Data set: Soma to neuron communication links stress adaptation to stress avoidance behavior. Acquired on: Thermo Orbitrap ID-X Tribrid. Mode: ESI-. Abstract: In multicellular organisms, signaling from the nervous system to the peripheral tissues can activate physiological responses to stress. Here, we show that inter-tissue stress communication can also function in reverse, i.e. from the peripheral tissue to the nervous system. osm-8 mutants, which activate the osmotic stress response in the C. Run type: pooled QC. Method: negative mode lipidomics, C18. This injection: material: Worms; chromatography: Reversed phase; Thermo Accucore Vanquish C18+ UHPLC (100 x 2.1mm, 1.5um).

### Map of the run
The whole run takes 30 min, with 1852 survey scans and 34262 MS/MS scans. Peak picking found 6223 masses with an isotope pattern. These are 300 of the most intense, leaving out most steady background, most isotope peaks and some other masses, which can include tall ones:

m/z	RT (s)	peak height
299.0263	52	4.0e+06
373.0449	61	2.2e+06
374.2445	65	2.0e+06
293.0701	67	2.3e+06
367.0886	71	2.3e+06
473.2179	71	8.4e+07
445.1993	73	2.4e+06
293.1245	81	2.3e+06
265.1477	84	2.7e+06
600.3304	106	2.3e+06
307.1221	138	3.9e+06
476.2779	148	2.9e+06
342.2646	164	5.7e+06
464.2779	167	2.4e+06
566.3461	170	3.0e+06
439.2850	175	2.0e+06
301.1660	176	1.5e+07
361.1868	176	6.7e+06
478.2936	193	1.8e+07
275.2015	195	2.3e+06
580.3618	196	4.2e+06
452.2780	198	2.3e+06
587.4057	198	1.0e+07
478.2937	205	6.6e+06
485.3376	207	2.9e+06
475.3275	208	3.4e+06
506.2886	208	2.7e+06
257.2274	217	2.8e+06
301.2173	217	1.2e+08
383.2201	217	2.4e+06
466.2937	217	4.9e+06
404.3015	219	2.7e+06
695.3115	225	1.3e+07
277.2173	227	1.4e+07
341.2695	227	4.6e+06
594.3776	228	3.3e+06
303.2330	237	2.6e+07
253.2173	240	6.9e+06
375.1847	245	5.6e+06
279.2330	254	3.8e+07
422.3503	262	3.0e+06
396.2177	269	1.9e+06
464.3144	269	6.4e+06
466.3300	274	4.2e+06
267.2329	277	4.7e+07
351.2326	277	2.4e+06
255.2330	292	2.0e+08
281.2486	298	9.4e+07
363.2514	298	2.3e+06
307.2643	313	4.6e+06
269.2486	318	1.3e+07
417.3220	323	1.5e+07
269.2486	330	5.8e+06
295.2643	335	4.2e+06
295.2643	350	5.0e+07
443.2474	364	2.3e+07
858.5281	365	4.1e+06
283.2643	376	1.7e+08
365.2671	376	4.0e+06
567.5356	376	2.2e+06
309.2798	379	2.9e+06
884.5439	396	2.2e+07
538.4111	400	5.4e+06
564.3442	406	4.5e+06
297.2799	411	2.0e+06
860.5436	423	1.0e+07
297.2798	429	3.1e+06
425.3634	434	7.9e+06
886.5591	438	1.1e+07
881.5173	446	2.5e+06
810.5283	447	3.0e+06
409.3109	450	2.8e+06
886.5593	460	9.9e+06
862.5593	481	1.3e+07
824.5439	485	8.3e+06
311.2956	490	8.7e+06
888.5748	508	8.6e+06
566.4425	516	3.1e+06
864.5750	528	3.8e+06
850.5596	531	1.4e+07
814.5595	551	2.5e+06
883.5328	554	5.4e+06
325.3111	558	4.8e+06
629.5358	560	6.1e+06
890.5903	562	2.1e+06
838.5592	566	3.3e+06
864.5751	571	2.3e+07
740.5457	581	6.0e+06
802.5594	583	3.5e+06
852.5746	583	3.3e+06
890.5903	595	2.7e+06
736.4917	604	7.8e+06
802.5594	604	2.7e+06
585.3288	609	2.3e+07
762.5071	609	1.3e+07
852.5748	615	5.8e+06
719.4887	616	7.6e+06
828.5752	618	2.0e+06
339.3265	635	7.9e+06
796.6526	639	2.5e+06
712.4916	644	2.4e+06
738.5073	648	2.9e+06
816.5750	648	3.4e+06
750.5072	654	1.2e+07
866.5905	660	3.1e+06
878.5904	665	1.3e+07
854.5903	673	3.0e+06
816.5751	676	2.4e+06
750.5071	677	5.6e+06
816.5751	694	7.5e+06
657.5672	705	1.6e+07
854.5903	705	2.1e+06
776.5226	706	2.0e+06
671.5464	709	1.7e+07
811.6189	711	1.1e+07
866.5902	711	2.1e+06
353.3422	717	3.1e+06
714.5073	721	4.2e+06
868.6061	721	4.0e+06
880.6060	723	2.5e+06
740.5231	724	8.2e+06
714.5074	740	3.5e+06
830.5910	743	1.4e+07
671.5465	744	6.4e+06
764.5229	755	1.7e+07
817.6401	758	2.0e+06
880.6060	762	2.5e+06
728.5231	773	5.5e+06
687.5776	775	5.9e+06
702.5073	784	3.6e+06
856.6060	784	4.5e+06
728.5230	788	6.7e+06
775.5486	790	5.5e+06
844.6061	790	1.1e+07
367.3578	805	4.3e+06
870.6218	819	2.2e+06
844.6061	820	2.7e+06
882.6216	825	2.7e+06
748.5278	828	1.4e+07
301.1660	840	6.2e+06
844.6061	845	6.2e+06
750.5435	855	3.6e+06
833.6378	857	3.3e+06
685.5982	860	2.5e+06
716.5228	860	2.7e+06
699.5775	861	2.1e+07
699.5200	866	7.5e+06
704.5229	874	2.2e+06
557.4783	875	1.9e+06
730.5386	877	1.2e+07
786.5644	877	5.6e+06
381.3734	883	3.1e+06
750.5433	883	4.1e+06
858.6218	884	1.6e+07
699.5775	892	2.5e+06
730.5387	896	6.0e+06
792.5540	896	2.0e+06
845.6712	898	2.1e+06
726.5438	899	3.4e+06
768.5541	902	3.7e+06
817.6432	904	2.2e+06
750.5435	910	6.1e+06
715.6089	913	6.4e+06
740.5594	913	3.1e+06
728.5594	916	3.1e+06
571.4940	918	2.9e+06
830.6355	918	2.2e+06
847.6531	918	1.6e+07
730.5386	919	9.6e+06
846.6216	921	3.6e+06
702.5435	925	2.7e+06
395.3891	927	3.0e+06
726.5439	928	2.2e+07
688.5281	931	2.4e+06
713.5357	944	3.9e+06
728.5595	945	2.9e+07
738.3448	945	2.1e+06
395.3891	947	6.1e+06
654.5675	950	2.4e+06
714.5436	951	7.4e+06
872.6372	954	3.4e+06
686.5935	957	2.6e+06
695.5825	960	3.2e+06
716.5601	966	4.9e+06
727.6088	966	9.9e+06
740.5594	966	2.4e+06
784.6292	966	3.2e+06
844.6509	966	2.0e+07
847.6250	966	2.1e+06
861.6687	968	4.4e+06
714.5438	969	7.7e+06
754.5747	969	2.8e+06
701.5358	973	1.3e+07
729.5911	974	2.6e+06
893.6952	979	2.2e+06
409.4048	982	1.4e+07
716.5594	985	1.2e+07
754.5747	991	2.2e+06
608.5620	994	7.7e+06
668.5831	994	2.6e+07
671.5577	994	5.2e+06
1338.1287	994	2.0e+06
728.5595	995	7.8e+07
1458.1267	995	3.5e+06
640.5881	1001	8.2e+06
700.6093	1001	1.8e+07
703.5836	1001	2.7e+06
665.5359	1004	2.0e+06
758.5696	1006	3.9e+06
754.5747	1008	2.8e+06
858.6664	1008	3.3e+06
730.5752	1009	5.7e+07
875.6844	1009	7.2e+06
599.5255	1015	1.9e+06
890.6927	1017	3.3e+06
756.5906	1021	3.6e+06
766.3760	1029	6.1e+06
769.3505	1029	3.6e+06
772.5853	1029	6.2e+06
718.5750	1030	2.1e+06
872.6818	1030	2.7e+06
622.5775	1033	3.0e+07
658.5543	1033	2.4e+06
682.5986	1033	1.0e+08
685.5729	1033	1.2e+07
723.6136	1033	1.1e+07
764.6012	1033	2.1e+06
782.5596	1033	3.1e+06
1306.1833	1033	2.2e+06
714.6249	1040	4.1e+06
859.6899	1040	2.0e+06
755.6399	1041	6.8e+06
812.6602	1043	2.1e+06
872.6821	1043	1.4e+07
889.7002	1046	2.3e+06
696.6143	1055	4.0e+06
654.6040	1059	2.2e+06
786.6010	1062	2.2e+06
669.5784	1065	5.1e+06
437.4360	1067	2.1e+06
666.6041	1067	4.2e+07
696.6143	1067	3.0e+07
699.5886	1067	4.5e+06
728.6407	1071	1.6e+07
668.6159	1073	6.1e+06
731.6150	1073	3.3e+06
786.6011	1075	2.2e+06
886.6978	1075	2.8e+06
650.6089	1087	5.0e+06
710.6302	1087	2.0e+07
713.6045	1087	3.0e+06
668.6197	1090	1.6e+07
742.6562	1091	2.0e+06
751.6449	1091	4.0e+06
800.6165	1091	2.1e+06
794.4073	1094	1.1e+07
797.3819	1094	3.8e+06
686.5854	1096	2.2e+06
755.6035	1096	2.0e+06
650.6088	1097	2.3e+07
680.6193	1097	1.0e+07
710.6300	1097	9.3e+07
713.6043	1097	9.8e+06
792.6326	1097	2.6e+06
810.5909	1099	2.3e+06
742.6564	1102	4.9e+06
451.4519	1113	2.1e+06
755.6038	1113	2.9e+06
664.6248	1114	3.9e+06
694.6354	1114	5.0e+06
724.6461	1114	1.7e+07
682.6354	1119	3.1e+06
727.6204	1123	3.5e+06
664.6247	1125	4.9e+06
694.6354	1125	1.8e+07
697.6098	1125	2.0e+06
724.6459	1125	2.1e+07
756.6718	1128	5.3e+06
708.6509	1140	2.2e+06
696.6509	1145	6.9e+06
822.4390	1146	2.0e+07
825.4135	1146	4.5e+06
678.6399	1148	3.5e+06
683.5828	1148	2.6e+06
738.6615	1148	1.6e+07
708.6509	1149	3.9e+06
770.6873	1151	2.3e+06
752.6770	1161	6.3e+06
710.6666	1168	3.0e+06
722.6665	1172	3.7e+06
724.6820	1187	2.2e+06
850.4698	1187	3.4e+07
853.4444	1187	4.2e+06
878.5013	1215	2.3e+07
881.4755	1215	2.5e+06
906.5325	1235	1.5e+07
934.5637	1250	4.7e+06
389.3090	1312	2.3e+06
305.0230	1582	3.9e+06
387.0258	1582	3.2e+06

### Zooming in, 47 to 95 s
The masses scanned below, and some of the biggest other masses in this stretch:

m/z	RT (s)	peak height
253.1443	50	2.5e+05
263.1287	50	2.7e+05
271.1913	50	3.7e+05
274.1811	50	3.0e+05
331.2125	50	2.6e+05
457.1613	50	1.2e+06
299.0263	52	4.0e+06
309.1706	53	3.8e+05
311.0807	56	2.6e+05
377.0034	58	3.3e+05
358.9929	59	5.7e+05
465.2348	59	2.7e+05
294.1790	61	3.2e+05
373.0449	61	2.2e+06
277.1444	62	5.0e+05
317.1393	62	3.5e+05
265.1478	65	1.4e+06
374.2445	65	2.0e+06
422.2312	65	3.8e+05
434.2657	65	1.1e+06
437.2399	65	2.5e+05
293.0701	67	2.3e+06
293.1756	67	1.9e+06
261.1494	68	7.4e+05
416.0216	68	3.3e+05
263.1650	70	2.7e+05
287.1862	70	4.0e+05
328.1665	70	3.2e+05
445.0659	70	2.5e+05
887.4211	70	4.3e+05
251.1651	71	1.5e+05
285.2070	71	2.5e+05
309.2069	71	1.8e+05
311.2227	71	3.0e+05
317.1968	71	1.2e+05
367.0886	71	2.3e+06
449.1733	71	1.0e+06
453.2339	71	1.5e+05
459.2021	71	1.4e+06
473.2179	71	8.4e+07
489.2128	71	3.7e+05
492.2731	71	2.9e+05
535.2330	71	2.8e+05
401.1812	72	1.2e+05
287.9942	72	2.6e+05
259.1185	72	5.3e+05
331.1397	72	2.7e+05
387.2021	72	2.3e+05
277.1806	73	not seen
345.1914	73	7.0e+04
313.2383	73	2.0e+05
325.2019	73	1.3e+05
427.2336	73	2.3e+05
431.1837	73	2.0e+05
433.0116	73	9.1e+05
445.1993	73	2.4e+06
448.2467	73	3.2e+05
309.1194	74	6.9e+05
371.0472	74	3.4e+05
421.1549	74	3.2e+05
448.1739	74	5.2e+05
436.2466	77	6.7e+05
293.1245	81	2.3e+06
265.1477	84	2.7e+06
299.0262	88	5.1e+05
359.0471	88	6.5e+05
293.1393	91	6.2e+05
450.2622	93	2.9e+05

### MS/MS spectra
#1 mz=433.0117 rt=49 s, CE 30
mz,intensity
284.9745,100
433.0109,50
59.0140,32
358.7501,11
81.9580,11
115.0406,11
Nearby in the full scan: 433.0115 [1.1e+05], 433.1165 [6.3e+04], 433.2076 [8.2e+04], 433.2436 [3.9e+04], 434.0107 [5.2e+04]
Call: Reads as inorganic or metal-containing ion. Confidence 0.65. The spectrum may be mixed.

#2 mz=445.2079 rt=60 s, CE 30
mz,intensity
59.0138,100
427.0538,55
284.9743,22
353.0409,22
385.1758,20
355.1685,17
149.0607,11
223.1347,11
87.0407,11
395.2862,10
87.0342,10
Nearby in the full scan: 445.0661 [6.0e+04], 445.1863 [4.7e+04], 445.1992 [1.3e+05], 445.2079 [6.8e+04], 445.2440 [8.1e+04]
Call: Best ion formula, uncertain: C21H33O10-. Another ion of the same compound would help confirm this. Some main peaks are unassigned, so the spectrum may be mixed. The spectrum may be mixed.

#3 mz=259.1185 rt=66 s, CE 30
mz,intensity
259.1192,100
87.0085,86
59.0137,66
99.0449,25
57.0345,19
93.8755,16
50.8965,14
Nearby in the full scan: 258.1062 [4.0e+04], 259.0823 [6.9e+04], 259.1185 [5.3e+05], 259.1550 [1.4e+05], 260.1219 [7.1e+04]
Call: Composition C12H19O6-; not identified further. Confidence 1.00.
Peaks: m/z 57.0345 C3H5O-; m/z 59.0137 C2H3O2-; m/z 87.0085 C3H3O3- (loss of C9H16O3); m/z 99.0449 C5H7O2- (loss of C7H12O4); m/z 259.1192 precursor

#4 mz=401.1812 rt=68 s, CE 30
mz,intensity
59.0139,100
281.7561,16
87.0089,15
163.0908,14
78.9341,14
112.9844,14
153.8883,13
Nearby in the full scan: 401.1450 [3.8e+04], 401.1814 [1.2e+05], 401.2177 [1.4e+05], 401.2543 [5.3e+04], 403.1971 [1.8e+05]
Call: Best ion formula, uncertain: C19H29O9-. Confidence 0.65. The spectrum may be mixed.
Peaks: m/z 59.0139 C2H3O2-; m/z 87.0089 C3H3O3-

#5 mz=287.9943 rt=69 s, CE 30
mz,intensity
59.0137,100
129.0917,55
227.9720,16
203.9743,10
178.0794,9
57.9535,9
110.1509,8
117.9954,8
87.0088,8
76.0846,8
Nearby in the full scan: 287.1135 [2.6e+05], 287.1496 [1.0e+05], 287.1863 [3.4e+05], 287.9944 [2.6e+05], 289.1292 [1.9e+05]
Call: Unknown.

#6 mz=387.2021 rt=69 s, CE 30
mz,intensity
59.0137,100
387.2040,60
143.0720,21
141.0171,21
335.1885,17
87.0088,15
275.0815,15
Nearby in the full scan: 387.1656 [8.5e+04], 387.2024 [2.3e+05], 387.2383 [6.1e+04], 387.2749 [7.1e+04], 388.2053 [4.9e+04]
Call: Best ion formula, uncertain: C19H31O8-. Confidence 0.57. The spectrum may be mixed.
Peaks: m/z 59.0137 C2H3O2-; m/z 87.0088 C3H3O3-; m/z 143.0720 C7H11O3-; m/z 387.2040 precursor

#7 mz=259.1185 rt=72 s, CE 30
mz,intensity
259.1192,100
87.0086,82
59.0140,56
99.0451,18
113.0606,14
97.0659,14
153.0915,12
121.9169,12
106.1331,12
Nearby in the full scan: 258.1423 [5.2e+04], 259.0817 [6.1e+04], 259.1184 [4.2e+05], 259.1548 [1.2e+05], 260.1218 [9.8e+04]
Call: Composition C12H19O6-; not identified further. Confidence 1.00.
Peaks: m/z 59.0140 C2H3O2-; m/z 87.0086 C3H3O3- (loss of C9H16O3); m/z 97.0659 C6H9O- (loss of C6H10O5); m/z 99.0451 C5H7O2- (loss of C7H12O4); m/z 113.0606 C6H9O2- (loss of C6H10O4); m/z 153.0915 C9H13O2- (loss of C3H6O4); m/z 259.1192 precursor

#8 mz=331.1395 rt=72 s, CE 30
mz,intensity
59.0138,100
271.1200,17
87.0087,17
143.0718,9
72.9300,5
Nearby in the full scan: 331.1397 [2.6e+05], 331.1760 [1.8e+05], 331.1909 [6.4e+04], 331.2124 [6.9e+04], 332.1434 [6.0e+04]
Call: Composition C15H23O8-; not identified further. Confidence 0.99.
Peaks: m/z 59.0138 C2H3O2-; m/z 87.0087 C3H3O3-; m/z 143.0718 C7H11O3- (loss of C8H12O5)

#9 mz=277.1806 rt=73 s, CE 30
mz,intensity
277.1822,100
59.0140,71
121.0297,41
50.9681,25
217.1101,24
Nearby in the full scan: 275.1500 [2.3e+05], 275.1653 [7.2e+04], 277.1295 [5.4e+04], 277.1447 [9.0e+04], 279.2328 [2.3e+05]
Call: C17H25O3-; most likely C17H26O3 as [M-H]-. No structure assigned. Confidence 0.90.
Peaks: m/z 59.0140 C2H3O2-; m/z 121.0297 C7H5O2- (loss of C10H20O); m/z 277.1822 precursor

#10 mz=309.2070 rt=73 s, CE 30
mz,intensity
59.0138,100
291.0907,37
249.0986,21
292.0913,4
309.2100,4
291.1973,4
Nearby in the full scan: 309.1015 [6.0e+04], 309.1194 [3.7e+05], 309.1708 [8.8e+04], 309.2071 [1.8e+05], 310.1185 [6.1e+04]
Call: Best ion formula, uncertain: C18H29O4-. Confidence 0.80. The spectrum may be mixed.
Peaks: m/z 59.0138 C2H3O2-; m/z 291.1973 C18H27O3- (loss of H2O); m/z 309.2100 precursor

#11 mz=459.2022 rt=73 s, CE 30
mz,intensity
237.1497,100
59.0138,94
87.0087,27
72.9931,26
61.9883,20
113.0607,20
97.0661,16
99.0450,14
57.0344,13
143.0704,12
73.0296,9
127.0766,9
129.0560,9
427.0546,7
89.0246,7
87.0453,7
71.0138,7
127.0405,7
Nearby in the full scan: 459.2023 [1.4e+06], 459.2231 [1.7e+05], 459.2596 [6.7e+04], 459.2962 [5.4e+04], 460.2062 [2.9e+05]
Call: Best ion formula, uncertain: C25H31O8-. This scan alone may not settle the call. Confidence 0.88.
Peaks: m/z 57.0344 C3H5O-; m/z 59.0138 C2H3O2-; m/z 71.0138 C3H3O2-; m/z 72.9931 C2HO3-; m/z 73.0296 C3H5O2-; m/z 87.0087 C3H3O3-; m/z 87.0453 C4H7O2-; m/z 89.0246 C3H5O3-; m/z 97.0661 C6H9O-; m/z 99.0450 C5H7O2-; m/z 113.0607 C6H9O2-; m/z 127.0405 C6H7O3-; m/z 127.0766 C7H11O2-; m/z 129.0560 C6H9O3-; m/z 143.0704 C7H11O3-; m/z 237.1497 C14H21O3-

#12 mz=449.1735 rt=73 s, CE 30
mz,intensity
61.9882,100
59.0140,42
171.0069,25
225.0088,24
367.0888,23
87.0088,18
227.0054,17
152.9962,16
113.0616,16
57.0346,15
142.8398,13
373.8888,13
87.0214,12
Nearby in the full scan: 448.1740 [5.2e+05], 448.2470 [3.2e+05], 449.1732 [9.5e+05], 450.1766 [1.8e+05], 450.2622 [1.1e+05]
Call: Best ion formula, uncertain: C24H30ClO6-. Another ion of the same compound would help confirm this.

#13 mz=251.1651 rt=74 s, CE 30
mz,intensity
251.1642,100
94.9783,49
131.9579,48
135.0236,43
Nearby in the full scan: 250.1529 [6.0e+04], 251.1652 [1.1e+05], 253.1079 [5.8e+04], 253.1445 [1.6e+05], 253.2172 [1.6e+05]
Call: Composition C15H23O3-; not identified further. Another ion of the same compound would help confirm this.

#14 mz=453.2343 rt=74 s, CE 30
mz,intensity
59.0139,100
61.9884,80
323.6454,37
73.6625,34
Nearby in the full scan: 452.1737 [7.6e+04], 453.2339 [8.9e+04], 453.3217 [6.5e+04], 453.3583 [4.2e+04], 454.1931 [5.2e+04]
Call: Best ion formula, uncertain: C20H37O11-. Another ion of the same compound would help confirm this. Some main peaks are unassigned, so the spectrum may be mixed. The spectrum may be mixed.

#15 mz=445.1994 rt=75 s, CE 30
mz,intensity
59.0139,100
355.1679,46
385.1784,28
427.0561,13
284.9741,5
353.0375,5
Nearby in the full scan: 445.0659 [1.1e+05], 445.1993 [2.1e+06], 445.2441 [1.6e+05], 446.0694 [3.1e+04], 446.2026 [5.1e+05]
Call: Precursor loses C2H4O2 to 385.1784. Tentative formulas, best first: C21H34O8P- 0.87. The first would be C21H35O8P as [M-H]-. Under C21H34O8P-: peaks explained: 385.1784 C19H30O6P-, 355.1679 C18H28O5P-, 59.0139 C2H3O2-.

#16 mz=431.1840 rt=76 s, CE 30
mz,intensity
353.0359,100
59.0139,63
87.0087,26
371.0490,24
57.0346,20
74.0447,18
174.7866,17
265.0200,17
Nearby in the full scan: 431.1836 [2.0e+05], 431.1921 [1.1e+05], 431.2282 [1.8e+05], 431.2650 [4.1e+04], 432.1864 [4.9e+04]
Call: This mass peaks at the same time as that of scan 2, and the two masses fit one molecule, C19H30O8, as [M+CH3COO]- there and [M+HCOO]- here. Without that clue: Unknown. The spectrum may be mixed.

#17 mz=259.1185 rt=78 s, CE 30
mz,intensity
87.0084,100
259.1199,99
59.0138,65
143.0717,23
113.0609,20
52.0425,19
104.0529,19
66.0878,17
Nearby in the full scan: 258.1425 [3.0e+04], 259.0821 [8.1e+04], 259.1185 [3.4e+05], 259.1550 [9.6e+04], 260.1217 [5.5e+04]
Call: Composition C12H19O6-; not identified further. Confidence 0.99.
Peaks: m/z 59.0138 C2H3O2-; m/z 87.0084 C3H3O3- (loss of C9H16O3); m/z 113.0609 C6H9O2- (loss of C6H10O4); m/z 143.0717 C7H11O3- (loss of C5H8O3); m/z 259.1199 precursor

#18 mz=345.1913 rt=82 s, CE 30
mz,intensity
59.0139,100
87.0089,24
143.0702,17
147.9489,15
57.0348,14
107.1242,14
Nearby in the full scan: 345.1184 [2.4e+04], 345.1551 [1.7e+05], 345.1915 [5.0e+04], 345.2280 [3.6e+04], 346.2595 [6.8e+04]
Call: Composition C17H29O7-; not identified further. Confidence 0.98.
Peaks: m/z 57.0348 C3H5O-; m/z 59.0139 C2H3O2-; m/z 87.0089 C3H3O3-

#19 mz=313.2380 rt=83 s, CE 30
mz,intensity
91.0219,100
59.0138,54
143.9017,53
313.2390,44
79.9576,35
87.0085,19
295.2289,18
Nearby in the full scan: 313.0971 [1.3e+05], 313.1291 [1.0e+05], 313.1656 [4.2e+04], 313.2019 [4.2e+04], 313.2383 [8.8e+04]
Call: Best ion formula, uncertain: C18H33O4-. This scan alone may not settle the call. Some main peaks are unassigned, so the spectrum may be mixed. The spectrum may be mixed.

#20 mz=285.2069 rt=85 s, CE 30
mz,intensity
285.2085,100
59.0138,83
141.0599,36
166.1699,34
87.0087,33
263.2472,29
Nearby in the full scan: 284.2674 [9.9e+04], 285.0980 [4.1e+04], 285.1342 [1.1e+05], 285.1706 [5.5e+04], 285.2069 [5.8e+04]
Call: Composition C16H29O4-; not identified further. Confidence 0.93.
Peaks: m/z 59.0138 C2H3O2-; m/z 87.0087 C3H3O3- (loss of C13H26O); m/z 285.2085 precursor

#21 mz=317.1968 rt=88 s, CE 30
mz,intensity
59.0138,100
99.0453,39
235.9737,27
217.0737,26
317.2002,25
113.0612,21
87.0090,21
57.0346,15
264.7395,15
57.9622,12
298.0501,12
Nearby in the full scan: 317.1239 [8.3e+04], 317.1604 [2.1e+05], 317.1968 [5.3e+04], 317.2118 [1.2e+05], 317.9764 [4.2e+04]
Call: Best ion formula, uncertain: C16H29O6-. Confidence 0.61. The spectrum may be mixed.
Peaks: m/z 57.0346 C3H5O-; m/z 59.0138 C2H3O2-; m/z 87.0090 C3H3O3-; m/z 99.0453 C5H7O2-; m/z 113.0612 C6H9O2-; m/z 317.2002 precursor

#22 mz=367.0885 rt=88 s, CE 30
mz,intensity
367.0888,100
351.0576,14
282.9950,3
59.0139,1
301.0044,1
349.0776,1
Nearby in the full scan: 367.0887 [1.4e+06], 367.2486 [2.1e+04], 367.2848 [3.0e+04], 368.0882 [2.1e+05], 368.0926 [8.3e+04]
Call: Reads as metal adduct ion. Confidence 0.60.

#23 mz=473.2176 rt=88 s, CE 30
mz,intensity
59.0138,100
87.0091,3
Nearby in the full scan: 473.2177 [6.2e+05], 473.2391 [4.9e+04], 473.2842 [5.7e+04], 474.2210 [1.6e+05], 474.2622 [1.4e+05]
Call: Best ion formula, uncertain: C26H33O8-. This scan alone may not settle the call. Confidence 0.70.
Peaks: m/z 59.0138 C2H3O2-

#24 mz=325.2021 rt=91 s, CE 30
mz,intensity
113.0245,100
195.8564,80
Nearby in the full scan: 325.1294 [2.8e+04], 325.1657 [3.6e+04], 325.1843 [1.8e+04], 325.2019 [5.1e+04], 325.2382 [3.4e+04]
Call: Best ion formula, uncertain: C18H29O5-. Another ion of the same compound would help confirm this. Confidence 0.74. The spectrum may be mixed.
Peaks: m/z 113.0245 C5H5O3-

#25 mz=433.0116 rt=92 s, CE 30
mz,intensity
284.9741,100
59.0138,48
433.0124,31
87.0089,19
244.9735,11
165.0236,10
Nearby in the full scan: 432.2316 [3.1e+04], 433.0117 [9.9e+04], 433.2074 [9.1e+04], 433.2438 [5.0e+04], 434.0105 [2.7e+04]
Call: No confident match or formula. The spectrum may be mixed.

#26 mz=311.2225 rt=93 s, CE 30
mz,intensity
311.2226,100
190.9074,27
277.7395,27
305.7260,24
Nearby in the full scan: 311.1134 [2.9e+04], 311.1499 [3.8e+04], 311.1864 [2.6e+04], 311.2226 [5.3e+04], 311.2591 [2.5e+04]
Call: Best ion formula, uncertain: C18H31O4-. This scan alone may not settle the call. The spectrum may be mixed.

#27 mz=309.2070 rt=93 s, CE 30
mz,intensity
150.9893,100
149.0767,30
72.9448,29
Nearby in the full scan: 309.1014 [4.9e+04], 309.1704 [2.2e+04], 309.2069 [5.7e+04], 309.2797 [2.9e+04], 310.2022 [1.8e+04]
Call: Best ion formula, uncertain: C18H29O4-. This scan alone may not settle the call. Some main peaks are unassigned, so the spectrum may be mixed. The spectrum may be mixed.

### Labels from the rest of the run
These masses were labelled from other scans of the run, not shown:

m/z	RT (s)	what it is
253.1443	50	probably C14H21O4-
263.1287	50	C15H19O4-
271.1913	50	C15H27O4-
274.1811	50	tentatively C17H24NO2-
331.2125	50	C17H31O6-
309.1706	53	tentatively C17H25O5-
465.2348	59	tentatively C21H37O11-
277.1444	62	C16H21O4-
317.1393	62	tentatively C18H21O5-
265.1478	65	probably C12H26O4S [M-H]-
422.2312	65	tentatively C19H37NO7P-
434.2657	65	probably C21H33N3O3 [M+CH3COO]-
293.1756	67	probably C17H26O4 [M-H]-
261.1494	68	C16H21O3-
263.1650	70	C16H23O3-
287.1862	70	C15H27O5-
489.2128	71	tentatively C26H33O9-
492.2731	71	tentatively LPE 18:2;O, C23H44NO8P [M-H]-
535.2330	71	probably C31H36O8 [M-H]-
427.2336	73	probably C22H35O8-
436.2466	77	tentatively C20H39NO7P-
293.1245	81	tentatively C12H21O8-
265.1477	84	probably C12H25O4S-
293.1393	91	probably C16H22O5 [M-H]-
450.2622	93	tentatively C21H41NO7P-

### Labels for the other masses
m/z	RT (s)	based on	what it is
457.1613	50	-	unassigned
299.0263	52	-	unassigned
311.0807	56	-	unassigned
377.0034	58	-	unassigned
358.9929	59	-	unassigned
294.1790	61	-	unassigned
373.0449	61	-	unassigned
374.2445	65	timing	probably [M-H]- of the molecule that gives 434.2657 (C21H33N3O3)
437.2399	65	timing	probably [M+NO3]- of the molecule that gives 434.2657 (C21H33N3O3)
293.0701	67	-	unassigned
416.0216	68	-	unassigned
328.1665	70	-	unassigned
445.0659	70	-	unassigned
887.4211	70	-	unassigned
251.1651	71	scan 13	probably C15H23O3-
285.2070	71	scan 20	C16H29O4-
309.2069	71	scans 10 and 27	tentatively C18H29O4- (the spectrum may be mixed)
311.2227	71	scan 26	tentatively C18H31O4- (the spectrum may be mixed)
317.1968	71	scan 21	tentatively C16H29O6- (the spectrum may be mixed)
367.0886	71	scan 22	probably a metal adduct ion
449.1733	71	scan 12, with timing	probably [M+Cl]- of the molecule that gives 473.2179 (tentatively C24H30O6)
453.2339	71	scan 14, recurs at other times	tentatively C20H37O11- (the spectrum may be mixed) (perhaps background, or a peak's tail)
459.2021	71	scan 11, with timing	probably [M+HCOO]- of the molecule that gives 473.2179 (tentatively C24H30O6)
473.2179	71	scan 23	tentatively C26H33O8-, which with 459.2021 and 449.1733 fits [M+CH3COO]- of C24H30O6
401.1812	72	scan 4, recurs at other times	tentatively C19H29O9- (the spectrum may be mixed) (perhaps background, or a peak's tail)
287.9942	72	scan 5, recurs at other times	unassigned (perhaps background, or a peak's tail)
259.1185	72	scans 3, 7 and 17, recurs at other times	C12H19O6- (perhaps background, or a peak's tail)
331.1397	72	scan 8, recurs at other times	C15H23O8- (perhaps background, or a peak's tail)
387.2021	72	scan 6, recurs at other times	tentatively C19H31O8- (the spectrum may be mixed) (perhaps background, or a peak's tail)
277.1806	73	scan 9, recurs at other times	probably C17H26O3 [M-H]- (not in the survey scan, so doubtful) (perhaps background, or a peak's tail)
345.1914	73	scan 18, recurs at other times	C17H29O7- (perhaps background, or a peak's tail)
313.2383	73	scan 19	tentatively C18H33O4- (the spectrum may be mixed)
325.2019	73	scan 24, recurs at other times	tentatively C18H29O5- (the spectrum may be mixed) (perhaps background, or a peak's tail)
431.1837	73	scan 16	unassigned
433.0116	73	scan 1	probably an inorganic or metal-containing ion
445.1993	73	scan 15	unassigned
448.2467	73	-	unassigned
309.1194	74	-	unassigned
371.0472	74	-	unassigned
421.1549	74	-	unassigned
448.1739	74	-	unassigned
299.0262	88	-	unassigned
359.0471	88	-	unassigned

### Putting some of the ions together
- At 65 s, 3 masses probably come from one molecule, C21H33N3O3: 434.2657 [M+CH3COO]-, 374.2445 [M-H]- and 437.2399 [M+NO3]-.
- At 71 s, 3 masses probably come from one molecule, C24H30O6: 473.2179 [M+CH3COO]-, 459.2021 [M+HCOO]- and 449.1733 [M+Cl]-.